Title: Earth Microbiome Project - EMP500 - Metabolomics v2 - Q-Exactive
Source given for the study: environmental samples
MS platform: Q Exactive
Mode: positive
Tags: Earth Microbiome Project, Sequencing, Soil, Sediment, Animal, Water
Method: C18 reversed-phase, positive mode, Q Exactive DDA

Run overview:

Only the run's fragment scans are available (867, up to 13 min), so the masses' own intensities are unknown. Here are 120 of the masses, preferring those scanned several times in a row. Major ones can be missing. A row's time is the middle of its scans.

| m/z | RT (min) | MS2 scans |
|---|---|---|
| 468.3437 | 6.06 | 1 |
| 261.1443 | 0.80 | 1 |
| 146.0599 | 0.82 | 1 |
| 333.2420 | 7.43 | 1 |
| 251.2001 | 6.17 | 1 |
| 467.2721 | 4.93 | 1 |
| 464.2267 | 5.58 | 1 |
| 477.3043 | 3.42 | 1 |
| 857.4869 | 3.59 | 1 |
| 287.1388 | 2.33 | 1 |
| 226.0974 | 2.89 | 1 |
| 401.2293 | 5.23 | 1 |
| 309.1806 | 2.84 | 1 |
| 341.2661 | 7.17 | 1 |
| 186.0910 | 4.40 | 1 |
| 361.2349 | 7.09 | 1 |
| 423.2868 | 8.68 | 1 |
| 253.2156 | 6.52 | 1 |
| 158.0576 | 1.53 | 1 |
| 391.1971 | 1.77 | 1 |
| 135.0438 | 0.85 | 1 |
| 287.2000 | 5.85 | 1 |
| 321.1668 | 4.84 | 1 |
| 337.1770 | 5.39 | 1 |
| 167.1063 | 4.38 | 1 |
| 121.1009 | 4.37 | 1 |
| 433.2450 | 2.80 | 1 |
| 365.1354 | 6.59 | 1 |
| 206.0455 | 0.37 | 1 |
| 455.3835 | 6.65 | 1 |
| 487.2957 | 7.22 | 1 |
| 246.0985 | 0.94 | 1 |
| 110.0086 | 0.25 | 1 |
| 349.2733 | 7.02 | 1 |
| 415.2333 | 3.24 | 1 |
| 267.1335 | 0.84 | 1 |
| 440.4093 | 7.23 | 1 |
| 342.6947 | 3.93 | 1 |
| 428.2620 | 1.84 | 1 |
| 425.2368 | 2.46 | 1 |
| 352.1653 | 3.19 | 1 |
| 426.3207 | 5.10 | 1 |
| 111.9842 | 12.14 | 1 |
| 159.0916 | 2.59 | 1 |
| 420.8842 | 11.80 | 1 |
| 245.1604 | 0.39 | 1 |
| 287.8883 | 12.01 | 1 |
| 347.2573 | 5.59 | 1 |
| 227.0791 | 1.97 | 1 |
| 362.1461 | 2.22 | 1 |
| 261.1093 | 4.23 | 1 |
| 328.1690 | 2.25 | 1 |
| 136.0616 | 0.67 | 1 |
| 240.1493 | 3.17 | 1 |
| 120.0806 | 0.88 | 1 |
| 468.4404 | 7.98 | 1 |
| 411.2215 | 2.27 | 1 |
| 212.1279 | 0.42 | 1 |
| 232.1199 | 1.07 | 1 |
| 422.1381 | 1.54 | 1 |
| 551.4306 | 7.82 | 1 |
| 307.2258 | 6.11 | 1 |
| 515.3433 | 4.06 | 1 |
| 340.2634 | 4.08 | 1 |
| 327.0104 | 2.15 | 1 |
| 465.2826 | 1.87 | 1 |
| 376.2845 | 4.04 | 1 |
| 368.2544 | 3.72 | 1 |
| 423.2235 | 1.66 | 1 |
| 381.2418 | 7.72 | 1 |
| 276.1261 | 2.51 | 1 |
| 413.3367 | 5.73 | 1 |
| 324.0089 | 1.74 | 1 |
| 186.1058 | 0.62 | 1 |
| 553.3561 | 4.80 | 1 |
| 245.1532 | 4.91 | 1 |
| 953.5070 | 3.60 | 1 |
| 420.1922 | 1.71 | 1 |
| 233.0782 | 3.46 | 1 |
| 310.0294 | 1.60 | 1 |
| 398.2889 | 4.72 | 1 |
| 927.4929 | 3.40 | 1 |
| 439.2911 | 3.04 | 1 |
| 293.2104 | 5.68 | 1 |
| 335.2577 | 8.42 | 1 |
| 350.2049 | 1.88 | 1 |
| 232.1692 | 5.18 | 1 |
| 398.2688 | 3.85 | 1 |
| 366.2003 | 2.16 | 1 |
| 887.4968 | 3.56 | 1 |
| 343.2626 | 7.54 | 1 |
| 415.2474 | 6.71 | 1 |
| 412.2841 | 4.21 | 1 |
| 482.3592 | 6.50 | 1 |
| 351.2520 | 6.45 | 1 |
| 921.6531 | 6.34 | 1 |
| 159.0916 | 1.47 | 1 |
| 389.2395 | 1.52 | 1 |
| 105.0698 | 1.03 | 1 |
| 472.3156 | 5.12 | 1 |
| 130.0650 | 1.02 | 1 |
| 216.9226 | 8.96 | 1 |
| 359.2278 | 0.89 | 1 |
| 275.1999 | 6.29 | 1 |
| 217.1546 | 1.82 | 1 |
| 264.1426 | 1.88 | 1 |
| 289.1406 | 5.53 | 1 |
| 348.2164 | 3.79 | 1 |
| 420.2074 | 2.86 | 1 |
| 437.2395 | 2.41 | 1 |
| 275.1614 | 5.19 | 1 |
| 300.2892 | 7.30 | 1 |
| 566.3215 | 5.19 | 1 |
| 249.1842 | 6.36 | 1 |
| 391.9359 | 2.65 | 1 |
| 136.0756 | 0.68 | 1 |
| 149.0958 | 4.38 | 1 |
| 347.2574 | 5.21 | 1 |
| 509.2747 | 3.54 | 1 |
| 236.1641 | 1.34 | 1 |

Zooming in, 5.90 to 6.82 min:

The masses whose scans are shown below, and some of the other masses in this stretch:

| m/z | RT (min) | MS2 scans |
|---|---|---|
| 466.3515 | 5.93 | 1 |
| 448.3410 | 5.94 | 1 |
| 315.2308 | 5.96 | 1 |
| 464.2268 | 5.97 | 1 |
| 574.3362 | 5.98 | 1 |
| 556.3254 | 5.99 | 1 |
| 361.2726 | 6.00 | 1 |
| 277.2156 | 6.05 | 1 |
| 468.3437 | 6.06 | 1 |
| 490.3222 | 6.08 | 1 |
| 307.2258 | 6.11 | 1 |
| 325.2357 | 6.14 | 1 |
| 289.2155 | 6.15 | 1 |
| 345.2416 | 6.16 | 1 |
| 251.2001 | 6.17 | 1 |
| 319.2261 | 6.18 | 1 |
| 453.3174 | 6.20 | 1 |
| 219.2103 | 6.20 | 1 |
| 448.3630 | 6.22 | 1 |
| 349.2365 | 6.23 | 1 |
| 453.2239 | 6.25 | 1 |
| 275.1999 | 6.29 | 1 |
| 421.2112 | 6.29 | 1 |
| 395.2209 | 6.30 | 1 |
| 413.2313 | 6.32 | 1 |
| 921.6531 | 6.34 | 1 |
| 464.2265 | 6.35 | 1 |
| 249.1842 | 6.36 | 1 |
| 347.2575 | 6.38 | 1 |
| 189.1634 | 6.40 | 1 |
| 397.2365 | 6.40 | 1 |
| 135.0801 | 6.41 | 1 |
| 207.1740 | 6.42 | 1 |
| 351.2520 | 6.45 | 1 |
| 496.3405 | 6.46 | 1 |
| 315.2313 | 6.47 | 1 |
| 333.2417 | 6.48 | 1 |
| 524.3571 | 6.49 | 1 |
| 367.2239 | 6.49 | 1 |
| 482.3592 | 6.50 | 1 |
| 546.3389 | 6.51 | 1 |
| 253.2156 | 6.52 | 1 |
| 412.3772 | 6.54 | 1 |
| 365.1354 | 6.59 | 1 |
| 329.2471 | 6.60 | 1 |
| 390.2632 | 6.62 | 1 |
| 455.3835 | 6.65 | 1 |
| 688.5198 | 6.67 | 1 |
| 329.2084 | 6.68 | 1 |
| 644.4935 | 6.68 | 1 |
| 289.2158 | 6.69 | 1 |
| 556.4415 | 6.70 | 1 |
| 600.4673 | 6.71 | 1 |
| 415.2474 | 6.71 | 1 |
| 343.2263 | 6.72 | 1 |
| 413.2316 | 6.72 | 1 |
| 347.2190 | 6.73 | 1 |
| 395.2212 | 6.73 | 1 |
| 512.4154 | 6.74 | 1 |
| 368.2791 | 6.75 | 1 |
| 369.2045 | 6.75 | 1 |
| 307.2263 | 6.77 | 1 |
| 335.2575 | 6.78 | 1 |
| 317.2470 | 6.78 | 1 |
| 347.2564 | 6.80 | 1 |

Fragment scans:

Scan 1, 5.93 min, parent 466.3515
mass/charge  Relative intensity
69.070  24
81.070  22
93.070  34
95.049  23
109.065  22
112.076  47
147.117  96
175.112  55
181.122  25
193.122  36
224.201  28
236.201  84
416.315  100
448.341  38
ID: The ion is C27H48NO5+. (p = 0.99).
Fragment ions: 448.341: C27H46NO4+ (loss of H2O); 416.315: C26H42NO3+; 236.201: C15H26NO+; 224.201: C14H26NO+; 193.122: C12H17O2+; 181.122: C11H17O2+; 175.112: C12H15O+; 147.117: C11H15+; 112.076: C6H10NO+; 109.065: C7H9O+; 95.049: C6H7O+; 93.070: C7H9+; 81.070: C6H9+; 69.070: C5H9+

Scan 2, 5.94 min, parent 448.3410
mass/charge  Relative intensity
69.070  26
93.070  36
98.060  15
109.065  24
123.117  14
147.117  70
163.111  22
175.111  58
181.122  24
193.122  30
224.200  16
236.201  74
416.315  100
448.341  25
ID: The ion is C27H46NO4+. (p = 0.98).
Fragment ions: 448.341: C27H46NO4+ precursor; 416.315: C26H42NO3+ (loss of CH4O); 236.201: C15H26NO+; 224.200: C14H26NO+; 193.122: C12H17O2+; 181.122: C11H17O2+; 175.111: C12H15O+; 163.111: C11H15O+; 147.117: C11H15+; 123.117: C9H15+; 109.065: C7H9O+; 98.060: C5H8NO+; 93.070: C7H9+; 69.070: C5H9+

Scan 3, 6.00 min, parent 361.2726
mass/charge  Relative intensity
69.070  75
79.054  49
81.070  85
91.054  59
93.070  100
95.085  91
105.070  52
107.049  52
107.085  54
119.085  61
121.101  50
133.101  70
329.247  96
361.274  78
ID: The ion is C23H37O3+. (p = 1.00).
Fragment ions: 361.274: C23H37O3+ precursor; 329.247: C22H33O2+ (loss of CH4O); 133.101: C10H13+; 121.101: C9H13+; 119.085: C9H11+; 107.085: C8H11+; 107.049: C7H7O+; 105.070: C8H9+; 95.085: C7H11+; 93.070: C7H9+; 91.054: C7H7+; 81.070: C6H9+; 79.054: C6H7+; 69.070: C5H9+

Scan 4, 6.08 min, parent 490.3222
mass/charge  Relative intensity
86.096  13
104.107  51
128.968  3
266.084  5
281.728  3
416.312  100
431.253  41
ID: Small ions: 104.107 C5H14NO+, 86.096 C5H12N+.

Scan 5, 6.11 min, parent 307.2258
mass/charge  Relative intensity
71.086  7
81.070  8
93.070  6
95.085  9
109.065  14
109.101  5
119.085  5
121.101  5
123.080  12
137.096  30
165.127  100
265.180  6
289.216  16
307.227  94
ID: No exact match. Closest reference: FA 18:3;O ([M+H-H2O]+ 277.2162), shifted by +30.0106 (+CH2O). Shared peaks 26, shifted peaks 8. That gives C19H31O3+. The scaffold is a hypothesis.
Fragment ions: 307.227: C19H31O3+ precursor; 289.216: C19H29O2+ (loss of H2O); 265.180: C16H25O3+ (loss of C3H6); 165.127: C11H17O+; 137.096: C9H13O+; 123.080: C8H11O+; 121.101: C9H13+; 119.085: C9H11+; 109.101: C8H13+; 109.065: C7H9O+; 95.085: C7H11+; 93.070: C7H9+; 81.070: C6H9+; 71.086: C5H11+

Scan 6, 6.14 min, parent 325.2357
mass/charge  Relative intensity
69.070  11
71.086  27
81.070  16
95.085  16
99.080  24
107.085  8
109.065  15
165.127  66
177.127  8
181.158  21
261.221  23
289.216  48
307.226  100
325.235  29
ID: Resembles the [M+H]+ spectrum of FA 18:2;O (m/z 297.2424); the precursor differs by +CO. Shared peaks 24, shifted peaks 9. Formula C19H32O4, [M+H]+. The scaffold is a hypothesis.
Fragment ions: 325.235: C19H33O4+ precursor; 307.226: C19H31O3+ (loss of H2O); 289.216: C19H29O2+ (loss of 2 H2O); 261.221: C18H29O+ (loss of CH2O2 + H2O); 181.158: C12H21O+; 177.127: C12H17O+; 165.127: C11H17O+; 109.065: C7H9O+; 107.085: C8H11+; 99.080: C6H11O+; 95.085: C7H11+; 81.070: C6H9+

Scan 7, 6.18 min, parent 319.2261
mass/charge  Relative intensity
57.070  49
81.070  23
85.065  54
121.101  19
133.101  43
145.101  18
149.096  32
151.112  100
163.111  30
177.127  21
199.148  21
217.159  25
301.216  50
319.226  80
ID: The ion is C20H31O3+. (p = 1.00).
Fragment ions: 319.226: C20H31O3+ precursor; 301.216: C20H29O2+ (loss of H2O); 217.159: C15H21O+; 199.148: C15H19+; 177.127: C12H17O+; 163.111: C11H15O+; 151.112: C10H15O+; 149.096: C10H13O+; 145.101: C11H13+; 133.101: C10H13+; 121.101: C9H13+; 85.065: C5H9O+; 81.070: C6H9+; 57.070: C4H9+

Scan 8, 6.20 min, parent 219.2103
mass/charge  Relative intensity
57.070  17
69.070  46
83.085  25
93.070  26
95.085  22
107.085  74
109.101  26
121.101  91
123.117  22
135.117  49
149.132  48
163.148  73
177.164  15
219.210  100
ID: The ion is C16H27+. (p = 1.00).
Fragment ions: 219.210: C16H27+ precursor; 177.164: C13H21+ (loss of C3H6); 163.148: C12H19+ (loss of C4H8); 149.132: C11H17+ (loss of C5H10); 135.117: C10H15+ (loss of C6H12); 123.117: C9H15+ (loss of C7H12); 121.101: C9H13+ (loss of C7H14); 109.101: C8H13+; 107.085: C8H11+; 95.085: C7H11+; 93.070: C7H9+; 83.085: C6H11+; 69.070: C5H9+; 57.070: C4H9+

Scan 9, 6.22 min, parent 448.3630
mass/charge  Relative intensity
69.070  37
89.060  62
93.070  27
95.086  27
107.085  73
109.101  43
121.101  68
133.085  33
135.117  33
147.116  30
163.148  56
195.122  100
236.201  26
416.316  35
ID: The ion is C24H50NO6+. (p = 0.98).
Fragment ions: 236.201: C15H26NO+; 195.122: C8H19O5+; 163.148: C12H19+; 147.116: C11H15+; 135.117: C10H15+; 121.101: C9H13+; 109.101: C8H13+; 107.085: C8H11+; 95.086: C7H11+; 93.070: C7H9+; 69.070: C5H9+

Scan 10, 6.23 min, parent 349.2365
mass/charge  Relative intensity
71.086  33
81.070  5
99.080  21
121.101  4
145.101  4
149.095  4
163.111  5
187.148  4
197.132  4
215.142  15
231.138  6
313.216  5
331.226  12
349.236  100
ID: The ion is C21H33O4+. (p = 0.99).
Fragment ions: 349.236: C21H33O4+ precursor; 331.226: C21H31O3+ (loss of H2O); 313.216: C21H29O2+ (loss of 2 H2O); 231.138: C15H19O2+; 215.142: C15H19O+; 187.148: C14H19+; 163.111: C11H15O+; 149.095: C10H13O+; 145.101: C11H13+; 121.101: C9H13+; 99.080: C6H11O+; 81.070: C6H9+; 71.086: C5H11+

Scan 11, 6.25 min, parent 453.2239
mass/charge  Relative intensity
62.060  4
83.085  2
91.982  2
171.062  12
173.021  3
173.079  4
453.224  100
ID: Best ion formula, uncertain: C25H34NaO6+. (p = 0.65).
Fragment ions: 453.224: C25H34NaO6+ precursor; 173.079: C6H14NaO4+; 173.021: C8H6NaO3+; 171.062: C6H12NaO4+; 83.085: C6H11+

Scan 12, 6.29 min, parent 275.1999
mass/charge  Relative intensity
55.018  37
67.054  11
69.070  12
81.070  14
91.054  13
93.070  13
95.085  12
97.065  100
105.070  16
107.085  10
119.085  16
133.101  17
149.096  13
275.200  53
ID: The ion is C18H27O2+. (p = 1.00).
Fragment ions: 275.200: C18H27O2+ precursor; 149.096: C10H13O+; 133.101: C10H13+; 119.085: C9H11+; 107.085: C8H11+; 105.070: C8H9+; 97.065: C6H9O+; 95.085: C7H11+; 93.070: C7H9+; 91.054: C7H7+; 81.070: C6H9+; 69.070: C5H9+; 67.054: C5H7+; 55.018: C3H3O+

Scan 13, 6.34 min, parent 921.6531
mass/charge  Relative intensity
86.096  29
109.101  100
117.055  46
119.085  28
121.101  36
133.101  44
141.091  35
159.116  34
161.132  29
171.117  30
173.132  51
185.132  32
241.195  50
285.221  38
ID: Small ions: 173.132 C13H17+, 171.117 C13H15+, 161.132 C12H17+, 159.116 C12H15+, 141.091 C8H13O2+, 133.101 C10H13+, 121.101 C9H13+, 119.085 C9H11+, 117.055 C5H9O3+, 109.101 C8H13+, 86.096 C5H12N+.

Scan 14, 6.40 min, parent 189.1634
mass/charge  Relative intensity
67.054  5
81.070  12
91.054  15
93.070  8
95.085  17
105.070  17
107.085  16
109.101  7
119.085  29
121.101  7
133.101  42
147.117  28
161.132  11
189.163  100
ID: The ion is C14H21+. (p = 1.00).
Fragment ions: 189.163: C14H21+ precursor; 161.132: C12H17+ (loss of C2H4); 147.117: C11H15+ (loss of C3H6); 133.101: C10H13+ (loss of C4H8); 121.101: C9H13+ (loss of C5H8); 119.085: C9H11+ (loss of C5H10); 109.101: C8H13+ (loss of C6H8); 107.085: C8H11+ (loss of C6H10); 105.070: C8H9+ (loss of C6H12); 95.085: C7H11+ (loss of C7H10); 93.070: C7H9+ (loss of C7H12); 91.054: C7H7+ (loss of C7H14); 81.070: C6H9+; 67.054: C5H7+

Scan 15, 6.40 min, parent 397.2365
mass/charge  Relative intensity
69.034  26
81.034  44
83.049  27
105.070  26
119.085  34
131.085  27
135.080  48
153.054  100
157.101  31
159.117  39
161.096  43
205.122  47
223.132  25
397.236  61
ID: The ion is C25H33O4+. (p = 0.98). Likely class: Prenol lipids.
Fragment ions: 397.236: C25H33O4+ precursor; 223.132: C13H19O3+; 205.122: C13H17O2+; 161.096: C11H13O+; 159.117: C12H15+; 157.101: C12H13+; 153.054: C8H9O3+; 135.080: C9H11O+; 131.085: C10H11+; 119.085: C9H11+; 105.070: C8H9+; 83.049: C5H7O+; 81.034: C5H5O+; 69.034: C4H5O+

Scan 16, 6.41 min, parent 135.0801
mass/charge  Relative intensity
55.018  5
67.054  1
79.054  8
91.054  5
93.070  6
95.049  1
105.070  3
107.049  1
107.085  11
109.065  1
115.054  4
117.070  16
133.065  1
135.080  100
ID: The ion is C9H11O+. (p = 1.00).
Fragment ions: 135.080: C9H11O+ precursor; 117.070: C9H9+ (loss of H2O); 109.065: C7H9O+ (loss of C2H2); 107.085: C8H11+ (loss of CO); 107.049: C7H7O+ (loss of C2H4); 105.070: C8H9+ (loss of CH2O); 95.049: C6H7O+ (loss of C3H4); 93.070: C7H9+ (loss of C2H2O); 91.054: C7H7+ (loss of C2H4O); 79.054: C6H7+ (loss of C3H4O); 67.054: C5H7+ (loss of C4H4O); 55.018: C3H3O+ (loss of C6H8)

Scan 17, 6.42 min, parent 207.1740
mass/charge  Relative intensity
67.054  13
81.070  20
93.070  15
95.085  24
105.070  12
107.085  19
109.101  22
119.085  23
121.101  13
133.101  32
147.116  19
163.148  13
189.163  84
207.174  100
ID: The ion is C14H23O+. (p = 1.00).
Fragment ions: 207.174: C14H23O+ precursor; 189.163: C14H21+ (loss of H2O); 163.148: C12H19+ (loss of C2H4O); 147.116: C11H15+ (loss of C3H8O); 133.101: C10H13+ (loss of C4H10O); 121.101: C9H13+ (loss of C5H10O); 119.085: C9H11+ (loss of C5H12O); 109.101: C8H13+ (loss of C6H10O); 107.085: C8H11+; 105.070: C8H9+; 95.085: C7H11+; 93.070: C7H9+; 81.070: C6H9+; 67.054: C5H7+

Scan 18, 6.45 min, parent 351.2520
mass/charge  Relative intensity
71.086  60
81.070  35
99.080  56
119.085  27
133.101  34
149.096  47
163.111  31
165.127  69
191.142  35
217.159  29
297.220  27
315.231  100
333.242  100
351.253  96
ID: The ion is C21H35O4+. (p = 1.00).
Fragment ions: 351.253: C21H35O4+ precursor; 333.242: C21H33O3+ (loss of H2O); 315.231: C21H31O2+ (loss of 2 H2O); 297.220: C21H29O+ (loss of 3 H2O); 217.159: C15H21O+; 191.142: C13H19O+; 165.127: C11H17O+; 163.111: C11H15O+; 149.096: C10H13O+; 133.101: C10H13+; 119.085: C9H11+; 99.080: C6H11O+; 81.070: C6H9+; 71.086: C5H11+

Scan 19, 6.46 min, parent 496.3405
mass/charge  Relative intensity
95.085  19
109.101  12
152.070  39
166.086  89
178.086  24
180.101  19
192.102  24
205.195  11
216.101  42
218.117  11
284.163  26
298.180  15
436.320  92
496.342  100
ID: The ion is C31H46NO4+. (p = 0.99).
Fragment ions: 496.342: C31H46NO4+ precursor; 436.320: C29H42NO2+ (loss of C2H4O2); 298.180: C19H24NO2+; 284.163: C18H22NO2+; 218.117: C13H16NO2+; 216.101: C13H14NO2+; 205.195: C15H25+; 192.102: C11H14NO2+; 180.101: C10H14NO2+; 178.086: C10H12NO2+; 166.086: C9H12NO2+; 152.070: C8H10NO2+; 109.101: C8H13+; 95.085: C7H11+

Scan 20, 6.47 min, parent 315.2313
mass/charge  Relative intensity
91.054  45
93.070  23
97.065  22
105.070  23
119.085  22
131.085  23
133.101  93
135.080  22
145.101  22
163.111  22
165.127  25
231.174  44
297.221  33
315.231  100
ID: The ion is C21H31O2+. (p = 0.99).
Fragment ions: 315.231: C21H31O2+ precursor; 297.221: C21H29O+ (loss of H2O); 231.174: C16H23O+ (loss of C5H8O); 165.127: C11H17O+; 163.111: C11H15O+; 145.101: C11H13+; 135.080: C9H11O+; 133.101: C10H13+; 131.085: C10H11+; 119.085: C9H11+; 105.070: C8H9+; 97.065: C6H9O+; 93.070: C7H9+; 91.054: C7H7+

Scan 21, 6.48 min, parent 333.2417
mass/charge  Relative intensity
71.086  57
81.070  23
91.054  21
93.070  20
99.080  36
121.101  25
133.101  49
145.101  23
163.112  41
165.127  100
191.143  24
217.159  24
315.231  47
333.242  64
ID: The ion is C21H33O3+. (p = 1.00).
Fragment ions: 333.242: C21H33O3+ precursor; 315.231: C21H31O2+ (loss of H2O); 217.159: C15H21O+; 191.143: C13H19O+; 165.127: C11H17O+; 163.112: C11H15O+; 145.101: C11H13+; 133.101: C10H13+; 121.101: C9H13+; 99.080: C6H11O+; 93.070: C7H9+; 91.054: C7H7+; 81.070: C6H9+; 71.086: C5H11+

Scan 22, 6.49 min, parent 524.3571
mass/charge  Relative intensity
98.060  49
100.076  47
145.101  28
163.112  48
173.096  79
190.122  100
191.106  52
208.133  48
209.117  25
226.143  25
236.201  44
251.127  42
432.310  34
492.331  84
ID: C29H50NO7+; most likely C29H49NO7 as [M+H]+. No structure assigned. (p = 0.70).
Fragment ions: 492.331: C28H46NO6+ (loss of CH4O); 432.310: C26H42NO4+ (loss of C3H8O3); 251.127: C14H19O4+; 236.201: C15H26NO+; 226.143: C12H20NO3+; 209.117: C12H17O3+; 208.133: C12H18NO2+; 191.106: C12H15O2+; 190.122: C12H16NO+; 173.096: C12H13O+; 163.112: C11H15O+; 145.101: C11H13+; 100.076: C5H10NO+; 98.060: C5H8NO+

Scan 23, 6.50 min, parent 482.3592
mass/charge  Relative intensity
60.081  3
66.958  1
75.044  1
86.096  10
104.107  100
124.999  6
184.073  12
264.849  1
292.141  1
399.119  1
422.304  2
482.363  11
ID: Lipid LPC O-16:0 (C24H52NO6P, [M+H]+), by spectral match. Branching and the place of the chain on the backbone are not determined. Class: ether lysophosphatidylcholine.
Fragment ions: 482.363: C24H53NO6P+ precursor; 184.073: C5H15NO4P+; 124.999: C2H6O4P+; 104.107: C5H14NO+; 86.096: C5H12N+; 75.044: C3H7O2+; 60.081: C3H10N+

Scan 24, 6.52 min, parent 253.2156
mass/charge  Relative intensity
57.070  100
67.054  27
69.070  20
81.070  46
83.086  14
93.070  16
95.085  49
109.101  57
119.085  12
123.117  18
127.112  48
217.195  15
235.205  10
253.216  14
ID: The ion is C16H29O2+. (p = 1.00). Likely class: Fatty Acyls.
Fragment ions: 253.216: C16H29O2+ precursor; 235.205: C16H27O+ (loss of H2O); 217.195: C16H25+ (loss of 2 H2O); 127.112: C8H15O+; 123.117: C9H15+; 119.085: C9H11+; 109.101: C8H13+; 95.085: C7H11+; 93.070: C7H9+; 83.086: C6H11+; 81.070: C6H9+; 69.070: C5H9+; 67.054: C5H7+; 57.070: C4H9+

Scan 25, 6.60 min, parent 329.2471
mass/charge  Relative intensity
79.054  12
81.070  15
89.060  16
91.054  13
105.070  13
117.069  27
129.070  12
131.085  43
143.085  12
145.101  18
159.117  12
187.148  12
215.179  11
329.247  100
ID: The ion is C22H33O2+. (p = 1.00).
Fragment ions: 329.247: C22H33O2+ precursor; 215.179: C16H23+; 187.148: C14H19+; 159.117: C12H15+; 145.101: C11H13+; 143.085: C11H11+; 131.085: C10H11+; 129.070: C10H9+; 117.069: C9H9+; 105.070: C8H9+; 91.054: C7H7+; 81.070: C6H9+; 79.054: C6H7+

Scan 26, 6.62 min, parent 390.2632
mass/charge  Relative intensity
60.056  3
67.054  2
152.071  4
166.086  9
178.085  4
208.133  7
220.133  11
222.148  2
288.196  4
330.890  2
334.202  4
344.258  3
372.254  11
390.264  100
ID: C23H36NO4+; most likely C23H35NO4 as [M+H]+. No structure assigned. (p = 0.89).
Fragment ions: 390.264: C23H36NO4+ precursor; 372.254: C23H34NO3+ (loss of H2O); 344.258: C22H34NO2+ (loss of CH2O2); 288.196: C18H26NO2+; 222.148: C13H20NO2+; 220.133: C13H18NO2+; 208.133: C12H18NO2+; 178.085: C10H12NO2+; 166.086: C9H12NO2+; 152.071: C8H10NO2+; 67.054: C5H7+

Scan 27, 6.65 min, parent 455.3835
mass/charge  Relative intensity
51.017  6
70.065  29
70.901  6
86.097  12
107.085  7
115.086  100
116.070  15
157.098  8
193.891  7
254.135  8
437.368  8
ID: C26H51N2O4+; most likely C26H50N2O4 as [M+H]+. No structure assigned. (p = 0.87).
Fragment ions: 157.098: C7H13N2O2+; 116.070: C5H10NO2+; 115.086: C5H11N2O+; 107.085: C8H11+; 86.097: C5H12N+; 70.065: C4H8N+

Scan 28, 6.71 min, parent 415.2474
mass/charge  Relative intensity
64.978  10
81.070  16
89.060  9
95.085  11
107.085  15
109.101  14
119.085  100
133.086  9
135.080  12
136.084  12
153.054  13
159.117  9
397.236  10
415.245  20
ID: The ion is C25H35O5+. (p = 0.99).
Fragment ions: 415.245: C25H35O5+ precursor; 397.236: C25H33O4+ (loss of H2O); 159.117: C12H15+; 153.054: C8H9O3+; 135.080: C9H11O+; 119.085: C9H11+; 109.101: C8H13+; 107.085: C8H11+; 95.085: C7H11+; 81.070: C6H9+

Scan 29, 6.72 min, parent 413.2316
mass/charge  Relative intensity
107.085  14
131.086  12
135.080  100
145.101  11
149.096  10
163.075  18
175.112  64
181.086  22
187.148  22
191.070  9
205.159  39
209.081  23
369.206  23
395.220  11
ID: The ion is C25H33O5+. (p = 1.00).
Fragment ions: 395.220: C25H31O4+ (loss of H2O); 369.206: C23H29O4+ (loss of C2H4O); 209.081: C11H13O4+; 205.159: C14H21O+; 191.070: C11H11O3+; 187.148: C14H19+; 181.086: C10H13O3+; 175.112: C12H15O+; 163.075: C10H11O2+; 149.096: C10H13O+; 145.101: C11H13+; 135.080: C9H11O+; 131.086: C10H11+; 107.085: C8H11+

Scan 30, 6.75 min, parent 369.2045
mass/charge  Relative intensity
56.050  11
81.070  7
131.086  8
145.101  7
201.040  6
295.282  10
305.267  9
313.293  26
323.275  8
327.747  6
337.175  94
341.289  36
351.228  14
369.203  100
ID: Small ions: 145.101 C11H13+, 131.086 C10H11+, 81.070 C6H9+, 56.050 C3H6N+.

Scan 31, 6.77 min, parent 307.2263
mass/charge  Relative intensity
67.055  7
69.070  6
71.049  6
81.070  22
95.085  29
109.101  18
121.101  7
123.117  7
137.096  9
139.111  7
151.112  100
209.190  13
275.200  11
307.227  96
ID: The ion is C19H31O3+. (p = 1.00).
Fragment ions: 307.227: C19H31O3+ precursor; 275.200: C18H27O2+ (loss of CH4O); 209.190: C14H25O+ (loss of C5H6O2); 151.112: C10H15O+; 139.111: C9H15O+; 137.096: C9H13O+; 123.117: C9H15+; 121.101: C9H13+; 109.101: C8H13+; 95.085: C7H11+; 81.070: C6H9+; 71.049: C4H7O+; 69.070: C5H9+; 67.055: C5H7+

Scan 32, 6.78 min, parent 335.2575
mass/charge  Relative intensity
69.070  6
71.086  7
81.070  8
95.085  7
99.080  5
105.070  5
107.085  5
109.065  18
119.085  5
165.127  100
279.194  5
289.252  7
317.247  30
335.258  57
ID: The ion is C21H35O3+. (p = 0.99).
Fragment ions: 335.258: C21H35O3+ precursor; 317.247: C21H33O2+ (loss of H2O); 289.252: C20H33O+ (loss of CH2O2); 279.194: C17H27O3+ (loss of C4H8); 165.127: C11H17O+; 119.085: C9H11+; 109.065: C7H9O+; 107.085: C8H11+; 105.070: C8H9+; 99.080: C6H11O+; 95.085: C7H11+; 81.070: C6H9+; 71.086: C5H11+; 69.070: C5H9+

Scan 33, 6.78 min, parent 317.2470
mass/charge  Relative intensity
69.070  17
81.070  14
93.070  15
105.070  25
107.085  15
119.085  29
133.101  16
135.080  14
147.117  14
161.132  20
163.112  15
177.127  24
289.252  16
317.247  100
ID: The ion is C21H33O2+. (p = 0.99).
Fragment ions: 317.247: C21H33O2+ precursor; 289.252: C20H33O+ (loss of CO); 177.127: C12H17O+; 163.112: C11H15O+; 161.132: C12H17+; 147.117: C11H15+; 135.080: C9H11O+; 133.101: C10H13+; 119.085: C9H11+; 107.085: C8H11+; 105.070: C8H9+; 93.070: C7H9+; 81.070: C6H9+; 69.070: C5H9+

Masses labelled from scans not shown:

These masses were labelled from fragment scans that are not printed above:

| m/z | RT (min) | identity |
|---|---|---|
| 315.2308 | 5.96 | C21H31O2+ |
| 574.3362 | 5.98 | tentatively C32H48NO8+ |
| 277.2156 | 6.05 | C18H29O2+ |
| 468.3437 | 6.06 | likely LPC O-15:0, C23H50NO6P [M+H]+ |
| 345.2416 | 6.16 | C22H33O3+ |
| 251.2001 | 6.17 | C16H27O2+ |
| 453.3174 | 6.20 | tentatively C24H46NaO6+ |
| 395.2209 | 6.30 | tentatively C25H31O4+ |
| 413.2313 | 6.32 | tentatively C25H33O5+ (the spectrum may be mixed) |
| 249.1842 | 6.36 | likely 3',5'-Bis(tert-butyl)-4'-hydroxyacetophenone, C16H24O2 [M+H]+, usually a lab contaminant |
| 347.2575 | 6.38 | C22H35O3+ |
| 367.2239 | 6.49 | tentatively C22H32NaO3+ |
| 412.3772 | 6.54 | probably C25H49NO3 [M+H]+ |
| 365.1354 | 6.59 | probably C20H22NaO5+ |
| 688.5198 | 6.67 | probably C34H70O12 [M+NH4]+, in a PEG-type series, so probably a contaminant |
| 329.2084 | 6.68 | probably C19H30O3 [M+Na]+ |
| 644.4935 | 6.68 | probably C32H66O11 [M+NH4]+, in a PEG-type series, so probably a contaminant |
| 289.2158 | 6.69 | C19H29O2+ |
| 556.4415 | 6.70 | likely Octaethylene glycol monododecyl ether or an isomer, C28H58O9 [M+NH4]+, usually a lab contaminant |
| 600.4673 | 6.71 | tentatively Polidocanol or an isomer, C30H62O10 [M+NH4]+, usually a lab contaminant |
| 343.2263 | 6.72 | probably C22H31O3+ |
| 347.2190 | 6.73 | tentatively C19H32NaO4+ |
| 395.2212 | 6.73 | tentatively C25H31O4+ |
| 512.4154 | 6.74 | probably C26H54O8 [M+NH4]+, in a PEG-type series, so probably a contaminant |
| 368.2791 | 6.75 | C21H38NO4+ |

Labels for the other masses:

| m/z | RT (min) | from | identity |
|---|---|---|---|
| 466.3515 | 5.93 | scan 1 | C27H48NO5+ |
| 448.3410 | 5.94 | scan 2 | C27H46NO4+ |
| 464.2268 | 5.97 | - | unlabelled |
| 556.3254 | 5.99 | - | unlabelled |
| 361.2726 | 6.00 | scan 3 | C23H37O3+ |
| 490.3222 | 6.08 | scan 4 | unlabelled |
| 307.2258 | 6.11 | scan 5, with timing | probably [M+H-H2O]+ of the molecule that gives 325.2357 (C19H32O4) |
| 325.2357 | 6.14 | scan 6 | probably C19H32O4 [M+H]+ |
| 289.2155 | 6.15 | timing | probably [M+H-2H2O]+ of the molecule that gives 325.2357 (C19H32O4) |
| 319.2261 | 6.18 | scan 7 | C20H31O3+ |
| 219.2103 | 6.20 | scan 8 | C16H27+ |
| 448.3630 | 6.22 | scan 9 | C24H50NO6+ |
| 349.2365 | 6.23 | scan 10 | C21H33O4+ |
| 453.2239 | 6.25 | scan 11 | tentatively C25H34NaO6+ |
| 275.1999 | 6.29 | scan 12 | C18H27O2+ |
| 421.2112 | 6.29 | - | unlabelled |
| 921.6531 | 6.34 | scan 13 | unlabelled |
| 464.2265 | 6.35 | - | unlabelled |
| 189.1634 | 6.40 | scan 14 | C14H21+ |
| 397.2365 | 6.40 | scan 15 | C25H33O4+ |
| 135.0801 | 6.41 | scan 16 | C9H11O+ |
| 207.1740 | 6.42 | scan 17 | C14H23O+ |
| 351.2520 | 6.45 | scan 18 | C21H35O4+ |
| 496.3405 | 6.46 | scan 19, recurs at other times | C31H46NO4+ (perhaps background, or a peak's tail) |
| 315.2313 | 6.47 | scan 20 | C21H31O2+ |
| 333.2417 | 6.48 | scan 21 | C21H33O3+ |
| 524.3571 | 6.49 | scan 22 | probably C29H49NO7 [M+H]+ |
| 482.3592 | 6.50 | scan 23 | putatively LPC O-16:0, C24H52NO6P [M+H]+ |
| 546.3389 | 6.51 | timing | probably [M+Na]+ of the molecule that gives 524.3571 (C29H49NO7) |
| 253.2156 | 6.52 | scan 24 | C16H29O2+ |
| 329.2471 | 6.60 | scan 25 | C22H33O2+ |
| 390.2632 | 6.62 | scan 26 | probably C23H35NO4 [M+H]+ |
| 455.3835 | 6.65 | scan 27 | probably C26H50N2O4 [M+H]+ |
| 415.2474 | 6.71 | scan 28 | C25H35O5+ |
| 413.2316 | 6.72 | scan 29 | C25H33O5+ |
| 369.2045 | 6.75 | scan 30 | unlabelled |
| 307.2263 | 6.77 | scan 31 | C19H31O3+ |
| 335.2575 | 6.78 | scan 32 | C21H35O3+ |
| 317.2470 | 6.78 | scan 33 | C21H33O2+ |
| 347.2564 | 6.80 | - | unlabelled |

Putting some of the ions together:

- At 6.14 min, 3 masses probably come from one molecule, C19H32O4: 325.2357 [M+H]+, 307.2258 [M+H-H2O]+ and 289.2155 [M+H-2H2O]+.
- At 6.49 min, 2 masses probably come from one molecule, C29H49NO7: 524.3571 [M+H]+ and 546.3389 [M+Na]+.